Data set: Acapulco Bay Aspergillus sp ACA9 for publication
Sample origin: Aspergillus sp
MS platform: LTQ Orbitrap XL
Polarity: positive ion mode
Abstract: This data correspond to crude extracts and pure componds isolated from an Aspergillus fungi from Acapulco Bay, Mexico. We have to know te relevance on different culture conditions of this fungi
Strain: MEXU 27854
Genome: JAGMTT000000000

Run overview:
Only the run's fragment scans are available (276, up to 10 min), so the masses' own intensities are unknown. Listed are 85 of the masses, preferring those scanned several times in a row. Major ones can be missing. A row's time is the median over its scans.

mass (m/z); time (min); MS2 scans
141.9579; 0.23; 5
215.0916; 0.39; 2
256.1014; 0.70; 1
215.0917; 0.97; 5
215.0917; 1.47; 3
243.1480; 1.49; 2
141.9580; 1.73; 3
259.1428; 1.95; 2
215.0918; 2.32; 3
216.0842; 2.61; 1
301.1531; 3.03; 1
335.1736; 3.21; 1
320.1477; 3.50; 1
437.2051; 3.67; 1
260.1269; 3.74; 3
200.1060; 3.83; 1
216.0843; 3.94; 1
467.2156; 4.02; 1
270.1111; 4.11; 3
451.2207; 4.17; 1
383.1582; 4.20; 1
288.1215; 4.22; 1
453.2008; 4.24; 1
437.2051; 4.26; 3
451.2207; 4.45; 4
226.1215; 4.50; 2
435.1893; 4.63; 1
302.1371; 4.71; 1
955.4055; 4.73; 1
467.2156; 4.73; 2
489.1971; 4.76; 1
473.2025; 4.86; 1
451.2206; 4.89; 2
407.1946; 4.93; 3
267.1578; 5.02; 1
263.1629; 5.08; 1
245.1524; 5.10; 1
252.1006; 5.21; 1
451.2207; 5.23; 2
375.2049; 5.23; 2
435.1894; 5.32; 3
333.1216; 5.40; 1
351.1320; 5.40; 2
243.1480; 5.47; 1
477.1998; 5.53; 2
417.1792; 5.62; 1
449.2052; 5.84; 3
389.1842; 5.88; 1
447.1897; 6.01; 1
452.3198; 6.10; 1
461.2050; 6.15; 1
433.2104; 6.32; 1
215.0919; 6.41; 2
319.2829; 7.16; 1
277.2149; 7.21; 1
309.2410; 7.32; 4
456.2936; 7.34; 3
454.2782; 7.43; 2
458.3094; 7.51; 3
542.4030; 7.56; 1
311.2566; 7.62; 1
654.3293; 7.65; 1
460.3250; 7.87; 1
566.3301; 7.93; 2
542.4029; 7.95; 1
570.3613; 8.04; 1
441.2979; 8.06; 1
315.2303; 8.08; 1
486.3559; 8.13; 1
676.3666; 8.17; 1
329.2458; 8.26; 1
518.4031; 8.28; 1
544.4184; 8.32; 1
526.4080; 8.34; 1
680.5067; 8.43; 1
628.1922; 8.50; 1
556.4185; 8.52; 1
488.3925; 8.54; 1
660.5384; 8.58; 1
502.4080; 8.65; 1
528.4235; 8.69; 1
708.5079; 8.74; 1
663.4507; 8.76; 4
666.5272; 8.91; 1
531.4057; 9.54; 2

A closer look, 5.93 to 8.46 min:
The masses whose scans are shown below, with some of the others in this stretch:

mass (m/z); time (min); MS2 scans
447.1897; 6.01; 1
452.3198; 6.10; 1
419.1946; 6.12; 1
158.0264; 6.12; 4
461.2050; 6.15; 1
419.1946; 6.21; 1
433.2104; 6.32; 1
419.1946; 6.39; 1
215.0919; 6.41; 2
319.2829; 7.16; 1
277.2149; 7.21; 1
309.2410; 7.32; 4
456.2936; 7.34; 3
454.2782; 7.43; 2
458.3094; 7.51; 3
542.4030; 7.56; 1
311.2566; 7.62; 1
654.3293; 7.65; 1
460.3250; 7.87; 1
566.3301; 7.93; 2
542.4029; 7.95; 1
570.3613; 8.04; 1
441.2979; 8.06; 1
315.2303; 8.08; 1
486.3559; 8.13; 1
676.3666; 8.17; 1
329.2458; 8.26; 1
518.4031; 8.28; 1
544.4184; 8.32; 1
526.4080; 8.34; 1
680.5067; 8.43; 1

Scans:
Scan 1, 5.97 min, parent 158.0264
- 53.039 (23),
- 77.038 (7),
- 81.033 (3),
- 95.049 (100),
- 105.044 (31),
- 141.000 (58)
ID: [M+H]+, C6H7NO2S, N=S(=O)(O)c1ccccc1, Benzenesulfonamide [level 2].
Fragment ions: 53.039 = C4H5+; 77.038 = C6H5+ phenyl; 81.033 = C5H5O+; 95.049 = C6H7O+; 141.000 = C6H5O2S+

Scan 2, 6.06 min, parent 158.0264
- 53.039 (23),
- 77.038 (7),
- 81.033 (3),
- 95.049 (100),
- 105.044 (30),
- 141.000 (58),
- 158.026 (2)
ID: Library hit: Benzenesulfonamide; C6H7NO2S; [M+H]+; N=S(=O)(O)c1ccccc1.
Fragment ions: 53.039 = C4H5+; 77.038 = C6H5+ phenyl; 81.033 = C5H5O+; 95.049 = C6H7O+; 141.000 = C6H5O2S+; 158.026 = precursor

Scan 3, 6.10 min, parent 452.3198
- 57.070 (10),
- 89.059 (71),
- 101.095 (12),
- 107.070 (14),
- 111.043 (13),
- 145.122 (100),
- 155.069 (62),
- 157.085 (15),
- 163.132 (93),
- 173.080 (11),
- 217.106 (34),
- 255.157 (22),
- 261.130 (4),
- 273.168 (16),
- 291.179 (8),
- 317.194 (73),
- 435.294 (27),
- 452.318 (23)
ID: [M+NH4]+ of C22H42O8; best candidate, uncertain: Bis[2-(2-butoxyethoxy)ethyl] hexandioate, CCCCOCCOCCOC(=O)CCCCC(=O)OCCOCCOCCCC.
Structure candidates for C22H42O8 [M+NH4]+, most likely first: Bis[2-(2-butoxyethoxy)ethyl] hexandioate, CCCCOCCOCCOC(=O)CCCCC(=O)OCCOCCOCCCC: 0.70; bis[2-(2-butoxyethoxy)ethyl] 2-propylpropanedioate, CCCCOCCOCCOC(=O)C(CCC)C(=O)OCCOCCOCCCC: 0.03; other: 0.27
Fragment ions: 57.070 = C4H9+; 89.059 = C4H9O2+; 101.095 = C6H13O+; 107.070 = C4H11O3+; 111.043 = C6H7O2+; 145.122 = C8H17O2+; 155.069 = C8H11O3+; 157.085 = C8H13O3+; 163.132 = C8H19O3+; 173.080 = C8H13O4+; 217.106 = C10H17O5+; 291.179 = C14H27O6+; 435.294 = C22H43O8+; 452.318 = precursor

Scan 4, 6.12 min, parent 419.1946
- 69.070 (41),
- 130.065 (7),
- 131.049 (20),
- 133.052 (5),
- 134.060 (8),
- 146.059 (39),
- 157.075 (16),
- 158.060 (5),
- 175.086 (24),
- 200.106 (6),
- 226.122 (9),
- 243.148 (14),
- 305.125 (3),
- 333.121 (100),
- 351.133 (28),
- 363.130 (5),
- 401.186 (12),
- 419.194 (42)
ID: C25H27N2O4+; most likely C25H26N2O4 as [M+H]+. No structure assigned.
Structure candidates for C25H26N2O4 [M+H]+, most likely first: 9-deoxy-PF1233 B, C=CC(C)(C)C12Nc3ccccc3C1(O)CC1C(=O)OC(Cc3ccccc3)C(=O)N12: 0.17; other: 0.83
Fragment ions: 69.070 = C5H9+; 130.065 = C9H8N+; 131.049 = C9H7O+; 134.060 = C8H8NO+; 146.059 = C9H8NO+; 157.075 = C10H9N2+; 158.060 = C10H8NO+; 175.086 = C10H11N2O+; 200.106 = C13H14NO+; 226.122 = C15H16NO+; 243.148 = C15H19N2O+; 333.121 = C20H17N2O3+; 351.133 = C20H19N2O4+; 419.194 = precursor

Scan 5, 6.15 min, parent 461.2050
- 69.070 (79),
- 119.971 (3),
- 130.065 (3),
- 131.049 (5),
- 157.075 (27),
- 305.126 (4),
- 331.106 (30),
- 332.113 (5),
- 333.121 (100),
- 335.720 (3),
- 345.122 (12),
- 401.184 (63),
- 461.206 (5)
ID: C27H29N2O5+; most likely C27H28N2O5 as [M+H]+. No structure assigned.
Structure candidates for C27H28N2O5 [M+H]+, most likely first: 9-deoxy-PF1233 A, C=CC(C)(C)C12Nc3ccccc3C1(OC(C)=O)CC1C(=O)OC(Cc3ccccc3)C(=O)N12: 0.12; COc1ccc(C(C)(C#Cc2cccc(-c3nnc(C)o3)c2)CC(=O)O)cc1OC1CCCC1: 0.04; COc1ccc(C(C)(C#Cc2cccc(-c3nc(C)no3)c2)CC(=O)O)cc1OC1CCCC1: 0.03; other: 0.81
Fragment ions: 69.070 = C5H9+; 131.049 = C9H7O+; 157.075 = C10H9N2+; 305.126 = C19H17N2O2+; 331.106 = C20H15N2O3+; 333.121 = C20H17N2O3+; 345.122 = C21H17N2O3+; 401.184 = C25H25N2O3+; 461.206 = precursor

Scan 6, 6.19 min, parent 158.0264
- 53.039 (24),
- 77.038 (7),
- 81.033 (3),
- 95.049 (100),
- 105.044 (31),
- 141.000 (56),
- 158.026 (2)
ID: [M+H]+ of Benzenesulfonamide (C6H7NO2S); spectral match. N=S(=O)(O)c1ccccc1.
Fragment ions: 53.039 = C4H5+; 77.038 = C6H5+ phenyl; 81.033 = C5H5O+; 95.049 = C6H7O+; 141.000 = C6H5O2S+; 158.026 = precursor

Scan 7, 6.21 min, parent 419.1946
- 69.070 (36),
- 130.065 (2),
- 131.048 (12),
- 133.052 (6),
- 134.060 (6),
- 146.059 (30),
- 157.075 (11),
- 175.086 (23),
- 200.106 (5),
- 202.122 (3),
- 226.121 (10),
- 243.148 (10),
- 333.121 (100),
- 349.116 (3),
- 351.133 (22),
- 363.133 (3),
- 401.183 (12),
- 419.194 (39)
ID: C25H27N2O4+; most likely C25H26N2O4 as [M+H]+. No structure assigned.
Structure candidates for C25H26N2O4 [M+H]+, most likely first: 9-deoxy-PF1233 B, C=CC(C)(C)C12Nc3ccccc3C1(O)CC1C(=O)OC(Cc3ccccc3)C(=O)N12: 0.17; other: 0.83
Fragment ions: 69.070 = C5H9+; 131.048 = C9H7O+; 134.060 = C8H8NO+; 146.059 = C9H8NO+; 157.075 = C10H9N2+; 175.086 = C10H11N2O+; 200.106 = C13H14NO+; 226.121 = C15H16NO+; 243.148 = C15H19N2O+; 333.121 = C20H17N2O3+; 351.133 = C20H19N2O4+; 419.194 = precursor

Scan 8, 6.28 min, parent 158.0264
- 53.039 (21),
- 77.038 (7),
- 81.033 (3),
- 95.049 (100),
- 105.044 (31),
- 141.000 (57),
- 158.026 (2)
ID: C6H7NO2S, seen as [M+H]+. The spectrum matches Benzenesulfonamide, N=S(=O)(O)c1ccccc1 (MSI level 2).
Fragment ions: 53.039 = C4H5+; 77.038 = C6H5+ phenyl; 81.033 = C5H5O+; 95.049 = C6H7O+; 141.000 = C6H5O2S+; 158.026 = precursor

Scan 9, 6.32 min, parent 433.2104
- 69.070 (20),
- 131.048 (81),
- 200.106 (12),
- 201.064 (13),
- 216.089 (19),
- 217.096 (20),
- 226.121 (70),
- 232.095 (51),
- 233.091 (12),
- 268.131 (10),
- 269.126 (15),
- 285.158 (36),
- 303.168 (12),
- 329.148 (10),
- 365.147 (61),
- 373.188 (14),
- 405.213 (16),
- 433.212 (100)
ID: Ion formula probably C26H29N2O4+.
Fragment ions: 69.070 = C5H9+; 131.048 = C9H7O+; 200.106 = C13H14NO+; 201.064 = C11H9N2O2+; 216.089 = C12H12N2O2+•; 217.096 = C12H13N2O2+; 226.121 = C15H16NO+; 232.095 = C13H14NO3+; 233.091 = C12H13N2O3+; 268.131 = C17H18NO2+; 269.126 = C16H17N2O2+; 285.158 = C17H21N2O2+; 303.168 = C17H23N2O3+; 329.148 = C18H21N2O4+; 365.147 = C21H21N2O4+; 373.188 = C24H25N2O2+; 433.212 = precursor

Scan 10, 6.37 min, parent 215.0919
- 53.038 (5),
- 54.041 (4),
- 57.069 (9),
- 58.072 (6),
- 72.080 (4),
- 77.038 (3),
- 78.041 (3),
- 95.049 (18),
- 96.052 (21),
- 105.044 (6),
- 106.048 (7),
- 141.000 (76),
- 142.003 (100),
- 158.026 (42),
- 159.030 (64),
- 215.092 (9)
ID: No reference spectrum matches. No formula scored well. Precursor loses C4H8 to 159.030. Low-mass fragments fit 105.044 C6H5N2+, 95.049 C6H7O+, 53.038 C4H5+.

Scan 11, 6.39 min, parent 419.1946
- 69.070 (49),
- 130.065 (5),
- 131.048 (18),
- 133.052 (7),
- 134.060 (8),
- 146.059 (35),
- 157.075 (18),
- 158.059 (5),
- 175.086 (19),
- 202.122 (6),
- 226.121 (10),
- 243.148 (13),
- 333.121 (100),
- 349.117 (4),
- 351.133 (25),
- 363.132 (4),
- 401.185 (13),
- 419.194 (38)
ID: C25H27N2O4+; most likely C25H26N2O4 as [M+H]+. No structure assigned.
Structure candidates for C25H26N2O4 [M+H]+, most likely first: 9-deoxy-PF1233 B, C=CC(C)(C)C12Nc3ccccc3C1(O)CC1C(=O)OC(Cc3ccccc3)C(=O)N12: 0.17; other: 0.83
Fragment ions: 69.070 = C5H9+; 130.065 = C9H8N+; 131.048 = C9H7O+; 134.060 = C8H8NO+; 146.059 = C9H8NO+; 157.075 = C10H9N2+; 158.059 = C10H8NO+; 175.086 = C10H11N2O+; 202.122 = C13H16NO+; 226.121 = C15H16NO+; 243.148 = C15H19N2O+; 333.121 = C20H17N2O3+; 349.117 = C20H17N2O4+; 351.133 = C20H19N2O4+; 363.132 = C21H19N2O4+; 419.194 = precursor

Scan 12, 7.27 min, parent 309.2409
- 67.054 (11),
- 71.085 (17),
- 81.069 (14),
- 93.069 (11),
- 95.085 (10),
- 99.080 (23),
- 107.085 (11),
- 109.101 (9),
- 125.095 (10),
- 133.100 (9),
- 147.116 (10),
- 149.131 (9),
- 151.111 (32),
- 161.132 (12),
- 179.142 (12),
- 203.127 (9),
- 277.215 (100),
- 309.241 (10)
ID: Probably FA 18:3;O methyl ester, C19H32O3, as [M+H]+.
Fragment ions: 67.054 = C5H7+; 71.085 = C5H11+; 81.069 = C6H9+; 93.069 = C7H9+; 95.085 = C7H11+; 99.080 = C6H11O+; 107.085 = C8H11+; 109.101 = C8H13+; 125.095 = C8H13O+; 133.100 = C10H13+; 147.116 = C11H15+; 149.131 = C11H17+; 151.111 = C10H15O+; 161.132 = C12H17+; 179.142 = C12H19O+; 277.215 = C18H29O2+; 309.241 = precursor

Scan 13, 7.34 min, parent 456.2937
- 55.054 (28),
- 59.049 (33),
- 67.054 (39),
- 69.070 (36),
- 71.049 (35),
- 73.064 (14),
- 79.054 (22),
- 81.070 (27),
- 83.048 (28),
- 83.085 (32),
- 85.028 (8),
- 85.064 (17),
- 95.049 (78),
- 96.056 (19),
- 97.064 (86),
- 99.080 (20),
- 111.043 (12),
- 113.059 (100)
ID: Ion formula probably C24H42NO7+.
Fragment ions: 55.054 = C4H7+; 59.049 = C3H7O+; 67.054 = C5H7+; 69.070 = C5H9+; 71.049 = C4H7O+; 73.064 = C4H9O+; 79.054 = C6H7+; 81.070 = C6H9+; 83.048 = C5H7O+; 83.085 = C6H11+; 85.028 = C4H5O2+; 85.064 = C5H9O+; 95.049 = C6H7O+; 97.064 = C6H9O+; 99.080 = C6H11O+; 111.043 = C6H7O2+; 113.059 = C6H9O2+

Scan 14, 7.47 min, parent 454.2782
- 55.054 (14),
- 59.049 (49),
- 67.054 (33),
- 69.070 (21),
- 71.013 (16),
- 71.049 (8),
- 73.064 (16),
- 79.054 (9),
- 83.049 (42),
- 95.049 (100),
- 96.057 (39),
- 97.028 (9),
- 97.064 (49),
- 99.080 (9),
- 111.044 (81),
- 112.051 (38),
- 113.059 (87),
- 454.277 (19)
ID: Ion formula probably C24H40NO7+.
Fragment ions: 55.054 = C4H7+; 59.049 = C3H7O+; 67.054 = C5H7+; 69.070 = C5H9+; 71.013 = C3H3O2+; 71.049 = C4H7O+; 73.064 = C4H9O+; 79.054 = C6H7+; 83.049 = C5H7O+; 95.049 = C6H7O+; 97.028 = C5H5O2+; 97.064 = C6H9O+; 99.080 = C6H11O+; 111.044 = C6H7O2+; 113.059 = C6H9O2+; 454.277 = precursor

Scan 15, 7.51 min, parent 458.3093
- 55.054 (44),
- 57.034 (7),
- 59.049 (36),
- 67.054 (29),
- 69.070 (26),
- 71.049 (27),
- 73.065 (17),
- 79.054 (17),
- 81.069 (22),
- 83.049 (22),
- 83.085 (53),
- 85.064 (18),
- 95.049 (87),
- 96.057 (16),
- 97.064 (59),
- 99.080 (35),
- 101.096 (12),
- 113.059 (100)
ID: Ion formula probably C24H44NO7+.
Fragment ions: 55.054 = C4H7+; 57.034 = C3H5O+; 59.049 = C3H7O+; 67.054 = C5H7+; 69.070 = C5H9+; 71.049 = C4H7O+; 73.065 = C4H9O+; 79.054 = C6H7+; 81.069 = C6H9+; 83.049 = C5H7O+; 83.085 = C6H11+; 85.064 = C5H9O+; 95.049 = C6H7O+; 97.064 = C6H9O+; 99.080 = C6H11O+; 101.096 = C6H13O+; 113.059 = C6H9O2+

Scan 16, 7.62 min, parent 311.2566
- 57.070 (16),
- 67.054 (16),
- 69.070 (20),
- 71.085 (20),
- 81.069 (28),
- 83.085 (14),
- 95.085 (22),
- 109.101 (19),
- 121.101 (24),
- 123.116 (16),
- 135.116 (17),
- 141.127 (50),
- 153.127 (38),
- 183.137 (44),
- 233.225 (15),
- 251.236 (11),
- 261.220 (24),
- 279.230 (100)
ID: C19H35O3+; most likely C19H34O3 as [M+H]+. No structure assigned.
Fragment ions: 57.070 = C4H9+; 67.054 = C5H7+; 69.070 = C5H9+; 71.085 = C5H11+; 81.069 = C6H9+; 83.085 = C6H11+; 95.085 = C7H11+; 109.101 = C8H13+; 121.101 = C9H13+; 123.116 = C9H15+; 135.116 = C10H15+; 141.127 = C9H17O+; 153.127 = C10H17O+; 183.137 = C11H19O2+; 233.225 = C17H29+; 251.236 = C17H31O+; 261.220 = C18H29O+; 279.230 = C18H31O2+

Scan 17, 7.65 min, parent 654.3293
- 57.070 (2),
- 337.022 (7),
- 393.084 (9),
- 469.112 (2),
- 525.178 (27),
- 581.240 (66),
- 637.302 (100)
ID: [M+NH4]+ of C33H50O8P2; best candidate, uncertain: CC(C)(C)c1ccc(OP2(=O)OCC3(CO2)COP(=O)(Oc2ccc(C(C)(C)C)cc2C(C)(C)C)OC3)c(C(C)(C)C)c1.
Structure candidates for C33H50O8P2 [M+NH4]+, most likely first: CC(C)(C)c1ccc(OP2(=O)OCC3(CO2)COP(=O)(Oc2ccc(C(C)(C)C)cc2C(C)(C)C)OC3)c(C(C)(C)C)c1: 0.63; other: 0.37
Fragment ions: 337.022 = C11H15O8P2+; 393.084 = C15H23O8P2+; 525.178 = C25H35O8P2+; 581.240 = C29H43O8P2+; 637.302 = C33H51O8P2+

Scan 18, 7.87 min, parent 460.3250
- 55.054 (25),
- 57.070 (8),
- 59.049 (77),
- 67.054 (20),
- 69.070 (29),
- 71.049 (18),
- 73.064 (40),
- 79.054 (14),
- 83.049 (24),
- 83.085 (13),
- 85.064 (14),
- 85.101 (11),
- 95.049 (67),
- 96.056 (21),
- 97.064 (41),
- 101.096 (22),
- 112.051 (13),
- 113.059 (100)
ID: Ion formula probably C24H46NO7+.
Fragment ions: 55.054 = C4H7+; 57.070 = C4H9+; 59.049 = C3H7O+; 67.054 = C5H7+; 69.070 = C5H9+; 71.049 = C4H7O+; 73.064 = C4H9O+; 79.054 = C6H7+; 83.049 = C5H7O+; 83.085 = C6H11+; 85.064 = C5H9O+; 85.101 = C6H13+; 95.049 = C6H7O+; 97.064 = C6H9O+; 101.096 = C6H13O+; 113.059 = C6H9O2+

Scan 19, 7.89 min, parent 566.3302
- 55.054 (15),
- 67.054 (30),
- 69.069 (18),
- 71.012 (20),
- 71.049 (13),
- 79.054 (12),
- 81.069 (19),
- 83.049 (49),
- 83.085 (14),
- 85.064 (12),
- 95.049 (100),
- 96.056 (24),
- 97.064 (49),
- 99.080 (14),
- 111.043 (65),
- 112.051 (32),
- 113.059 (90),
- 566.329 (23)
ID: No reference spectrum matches. Candidate ion formulas, none certain: C30H48NO9+ 0.85. Under C30H48NO9+: peaks explained: 113.059 C6H9O2+, 111.043 C6H7O2+, 99.080 C6H11O+, 97.064 C6H9O+, 95.049 C6H7O+, 85.064 C5H9O+, 83.085 C6H11+, 83.049 C5H7O+, 81.069 C6H9+, 79.054 C6H7+, 71.049 C4H7O+, 71.012 C3H3O2+, 69.069 C5H9+, 67.054 C5H7+, 55.054 C4H7+.

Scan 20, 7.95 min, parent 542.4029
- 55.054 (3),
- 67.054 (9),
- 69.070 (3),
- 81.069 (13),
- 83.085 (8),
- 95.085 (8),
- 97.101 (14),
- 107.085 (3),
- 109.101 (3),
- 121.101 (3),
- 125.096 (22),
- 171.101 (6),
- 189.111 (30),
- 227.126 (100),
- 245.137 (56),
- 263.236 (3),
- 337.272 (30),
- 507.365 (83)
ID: Ion formula probably C30H56NO7+.
Fragment ions: 67.054 = C5H7+; 81.069 = C6H9+; 83.085 = C6H11+; 95.085 = C7H11+; 97.101 = C7H13+; 125.096 = C8H13O+; 171.101 = C9H15O3+; 189.111 = C9H17O4+; 227.126 = C12H19O4+; 245.137 = C12H21O5+; 337.272 = C21H37O3+; 507.365 = C30H51O6+

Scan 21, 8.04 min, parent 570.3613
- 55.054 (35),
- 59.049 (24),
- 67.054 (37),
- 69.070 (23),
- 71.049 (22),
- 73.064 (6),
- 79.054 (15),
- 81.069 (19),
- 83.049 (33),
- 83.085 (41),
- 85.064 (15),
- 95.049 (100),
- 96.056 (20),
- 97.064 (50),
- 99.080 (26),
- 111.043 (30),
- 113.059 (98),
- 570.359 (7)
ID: Ion formula probably C30H52NO9+.
Fragment ions: 55.054 = C4H7+; 59.049 = C3H7O+; 67.054 = C5H7+; 69.070 = C5H9+; 71.049 = C4H7O+; 73.064 = C4H9O+; 79.054 = C6H7+; 81.069 = C6H9+; 83.049 = C5H7O+; 83.085 = C6H11+; 85.064 = C5H9O+; 95.049 = C6H7O+; 97.064 = C6H9O+; 99.080 = C6H11O+; 111.043 = C6H7O2+; 113.059 = C6H9O2+; 570.359 = precursor

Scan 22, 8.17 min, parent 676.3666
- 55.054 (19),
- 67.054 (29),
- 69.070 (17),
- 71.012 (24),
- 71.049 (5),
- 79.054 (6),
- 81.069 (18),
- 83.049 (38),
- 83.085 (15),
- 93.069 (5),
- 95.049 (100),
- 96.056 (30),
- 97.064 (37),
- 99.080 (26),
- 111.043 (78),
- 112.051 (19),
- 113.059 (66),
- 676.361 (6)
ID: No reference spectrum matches. Candidate ion formulas, none certain: C36H54NO11+ 0.56. If right, neutral C36H50O11, [M+NH4]+. Under C36H54NO11+: fragment formulas: 113.059 C6H9O2+, 111.043 C6H7O2+, 99.080 C6H11O+, 97.064 C6H9O+, 95.049 C6H7O+, 93.069 C7H9+, 83.085 C6H11+, 83.049 C5H7O+, 81.069 C6H9+, 79.054 C6H7+, 71.049 C4H7O+, 71.012 C3H3O2+, 69.070 C5H9+, 67.054 C5H7+, 55.054 C4H7+.

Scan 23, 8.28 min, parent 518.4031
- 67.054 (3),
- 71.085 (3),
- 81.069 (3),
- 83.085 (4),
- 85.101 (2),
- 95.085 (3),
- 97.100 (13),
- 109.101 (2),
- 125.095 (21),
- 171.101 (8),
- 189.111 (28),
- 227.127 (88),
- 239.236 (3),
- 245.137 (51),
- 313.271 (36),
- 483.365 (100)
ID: Ion formula probably C28H56NO7+.
Fragment ions: 97.100 = C7H13+; 125.095 = C8H13O+; 171.101 = C9H15O3+; 189.111 = C9H17O4+; 227.127 = C12H19O4+; 245.137 = C12H21O5+; 483.365 = C28H51O6+

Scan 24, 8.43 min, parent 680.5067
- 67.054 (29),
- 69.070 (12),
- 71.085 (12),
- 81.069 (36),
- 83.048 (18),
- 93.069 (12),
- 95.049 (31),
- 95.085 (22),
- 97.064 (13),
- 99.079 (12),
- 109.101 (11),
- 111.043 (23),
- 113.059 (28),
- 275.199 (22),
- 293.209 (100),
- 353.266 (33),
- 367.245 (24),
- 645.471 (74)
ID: C39H70NO8+; most likely C39H66O8 as [M+NH4]+. No structure assigned.
Fragment ions: 67.054 = C5H7+; 69.070 = C5H9+; 71.085 = C5H11+; 81.069 = C6H9+; 83.048 = C5H7O+; 93.069 = C7H9+; 95.049 = C6H7O+; 95.085 = C7H11+; 97.064 = C6H9O+; 99.079 = C6H11O+; 109.101 = C8H13+; 111.043 = C6H7O2+; 113.059 = C6H9O2+; 275.199 = C18H27O2+; 293.209 = C18H29O3+; 367.245 = C21H35O5+

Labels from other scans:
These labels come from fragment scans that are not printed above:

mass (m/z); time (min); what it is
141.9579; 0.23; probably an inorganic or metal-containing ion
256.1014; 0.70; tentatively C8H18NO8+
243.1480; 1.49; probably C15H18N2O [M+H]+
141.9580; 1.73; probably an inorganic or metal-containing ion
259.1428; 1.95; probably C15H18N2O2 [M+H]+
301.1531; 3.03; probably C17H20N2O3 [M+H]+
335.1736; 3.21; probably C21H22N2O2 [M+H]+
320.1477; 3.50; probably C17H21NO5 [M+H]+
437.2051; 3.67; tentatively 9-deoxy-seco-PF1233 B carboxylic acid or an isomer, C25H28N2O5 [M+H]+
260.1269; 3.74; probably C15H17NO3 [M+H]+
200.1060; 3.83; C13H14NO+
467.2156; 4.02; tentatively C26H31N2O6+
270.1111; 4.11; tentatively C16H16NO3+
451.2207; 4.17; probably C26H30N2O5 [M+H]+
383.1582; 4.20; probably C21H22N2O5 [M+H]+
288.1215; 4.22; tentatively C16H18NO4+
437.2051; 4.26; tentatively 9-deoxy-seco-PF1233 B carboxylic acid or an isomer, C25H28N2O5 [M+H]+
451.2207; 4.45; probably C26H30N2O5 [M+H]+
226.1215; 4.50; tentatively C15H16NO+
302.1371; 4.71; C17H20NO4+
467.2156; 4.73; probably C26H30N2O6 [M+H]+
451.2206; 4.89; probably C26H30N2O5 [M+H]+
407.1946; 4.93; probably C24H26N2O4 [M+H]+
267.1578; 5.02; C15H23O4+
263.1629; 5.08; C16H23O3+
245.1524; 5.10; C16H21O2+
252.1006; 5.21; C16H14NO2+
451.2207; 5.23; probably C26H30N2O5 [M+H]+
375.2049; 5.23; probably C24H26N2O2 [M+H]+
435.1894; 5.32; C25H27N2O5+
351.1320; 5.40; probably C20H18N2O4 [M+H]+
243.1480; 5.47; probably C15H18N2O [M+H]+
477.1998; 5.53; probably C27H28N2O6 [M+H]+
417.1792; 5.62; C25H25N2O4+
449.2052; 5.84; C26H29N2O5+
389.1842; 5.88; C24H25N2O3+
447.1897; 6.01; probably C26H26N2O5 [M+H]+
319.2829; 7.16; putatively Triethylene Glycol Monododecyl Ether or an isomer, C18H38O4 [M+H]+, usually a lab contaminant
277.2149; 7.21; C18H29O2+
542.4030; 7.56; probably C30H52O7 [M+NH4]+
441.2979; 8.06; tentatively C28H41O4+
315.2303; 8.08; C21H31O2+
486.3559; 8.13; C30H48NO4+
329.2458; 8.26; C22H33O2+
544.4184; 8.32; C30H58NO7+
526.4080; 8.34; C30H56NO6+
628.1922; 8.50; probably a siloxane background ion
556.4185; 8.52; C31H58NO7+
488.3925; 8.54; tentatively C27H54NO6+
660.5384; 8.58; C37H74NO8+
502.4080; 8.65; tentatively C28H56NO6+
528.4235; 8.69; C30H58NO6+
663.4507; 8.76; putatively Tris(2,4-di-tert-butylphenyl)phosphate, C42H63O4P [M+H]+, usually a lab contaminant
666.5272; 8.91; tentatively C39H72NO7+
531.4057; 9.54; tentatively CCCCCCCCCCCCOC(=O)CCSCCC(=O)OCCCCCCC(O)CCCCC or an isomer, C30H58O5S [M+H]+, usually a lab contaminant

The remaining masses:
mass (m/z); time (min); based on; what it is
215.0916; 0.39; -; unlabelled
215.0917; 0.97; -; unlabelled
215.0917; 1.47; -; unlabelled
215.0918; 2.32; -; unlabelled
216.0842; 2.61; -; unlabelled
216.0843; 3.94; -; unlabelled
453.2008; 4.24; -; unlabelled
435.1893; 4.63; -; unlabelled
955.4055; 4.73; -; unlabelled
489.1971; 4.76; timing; probably [M+Na]+ of the molecule that gives 467.2156 (C26H30N2O6)
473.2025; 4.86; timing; probably [M+Na]+ of the molecule that gives 451.2206 (C26H30N2O5)
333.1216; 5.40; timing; probably [M+H-H2O]+ of the molecule that gives 351.1320 (C20H18N2O4)
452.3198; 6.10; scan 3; tentatively Bis[2-(2-butoxyethoxy)ethyl] hexandioate, C22H42O8 [M+NH4]+, usually a lab contaminant
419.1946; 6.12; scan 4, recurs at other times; probably C25H26N2O4 [M+H]+ (perhaps background, or a peak's tail)
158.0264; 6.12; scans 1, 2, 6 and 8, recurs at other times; putatively Benzenesulfonamide, C6H7NO2S [M+H]+ (perhaps background, or a peak's tail)
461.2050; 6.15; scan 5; probably C27H28N2O5 [M+H]+
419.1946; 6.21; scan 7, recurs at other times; probably C25H26N2O4 [M+H]+ (perhaps background, or a peak's tail)
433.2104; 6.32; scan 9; tentatively C26H29N2O4+
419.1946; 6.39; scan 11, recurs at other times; probably C25H26N2O4 [M+H]+ (perhaps background, or a peak's tail)
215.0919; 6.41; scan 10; unlabelled
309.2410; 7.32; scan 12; likely FA 18:3;O methyl ester, C19H32O3 [M+H]+
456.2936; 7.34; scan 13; tentatively C24H42NO7+
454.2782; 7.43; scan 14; tentatively C24H40NO7+
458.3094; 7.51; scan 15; tentatively C24H44NO7+
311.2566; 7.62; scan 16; probably C19H34O3 [M+H]+
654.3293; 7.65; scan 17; tentatively CC(C)(C)c1ccc(OP2(=O)OCC3(CO2)COP(=O)(Oc2ccc(C(C)(C)C)cc2C(C)(C)C)OC3)c(C(C)(C)C)c1, C33H50O8P2 [M+NH4]+, usually a lab contaminant
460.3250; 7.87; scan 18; tentatively C24H46NO7+
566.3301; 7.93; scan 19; unlabelled
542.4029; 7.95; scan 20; tentatively C30H56NO7+
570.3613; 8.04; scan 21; tentatively C30H52NO9+
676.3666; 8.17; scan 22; unlabelled
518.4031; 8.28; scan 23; tentatively C28H56NO7+
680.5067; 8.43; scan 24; probably C39H66O8 [M+NH4]+
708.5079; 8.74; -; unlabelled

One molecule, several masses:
- At 4.73 min, 2 masses probably come from one molecule, C26H30N2O6: 467.2156 [M+H]+ and 489.1971 [M+Na]+.
- At 4.89 min, 2 masses probably come from one molecule, C26H30N2O5: 451.2206 [M+H]+ and 473.2025 [M+Na]+.
- At 5.40 min, 2 masses probably come from one molecule, C20H18N2O4: 351.1320 [M+H]+ and 333.1216 [M+H-H2O]+.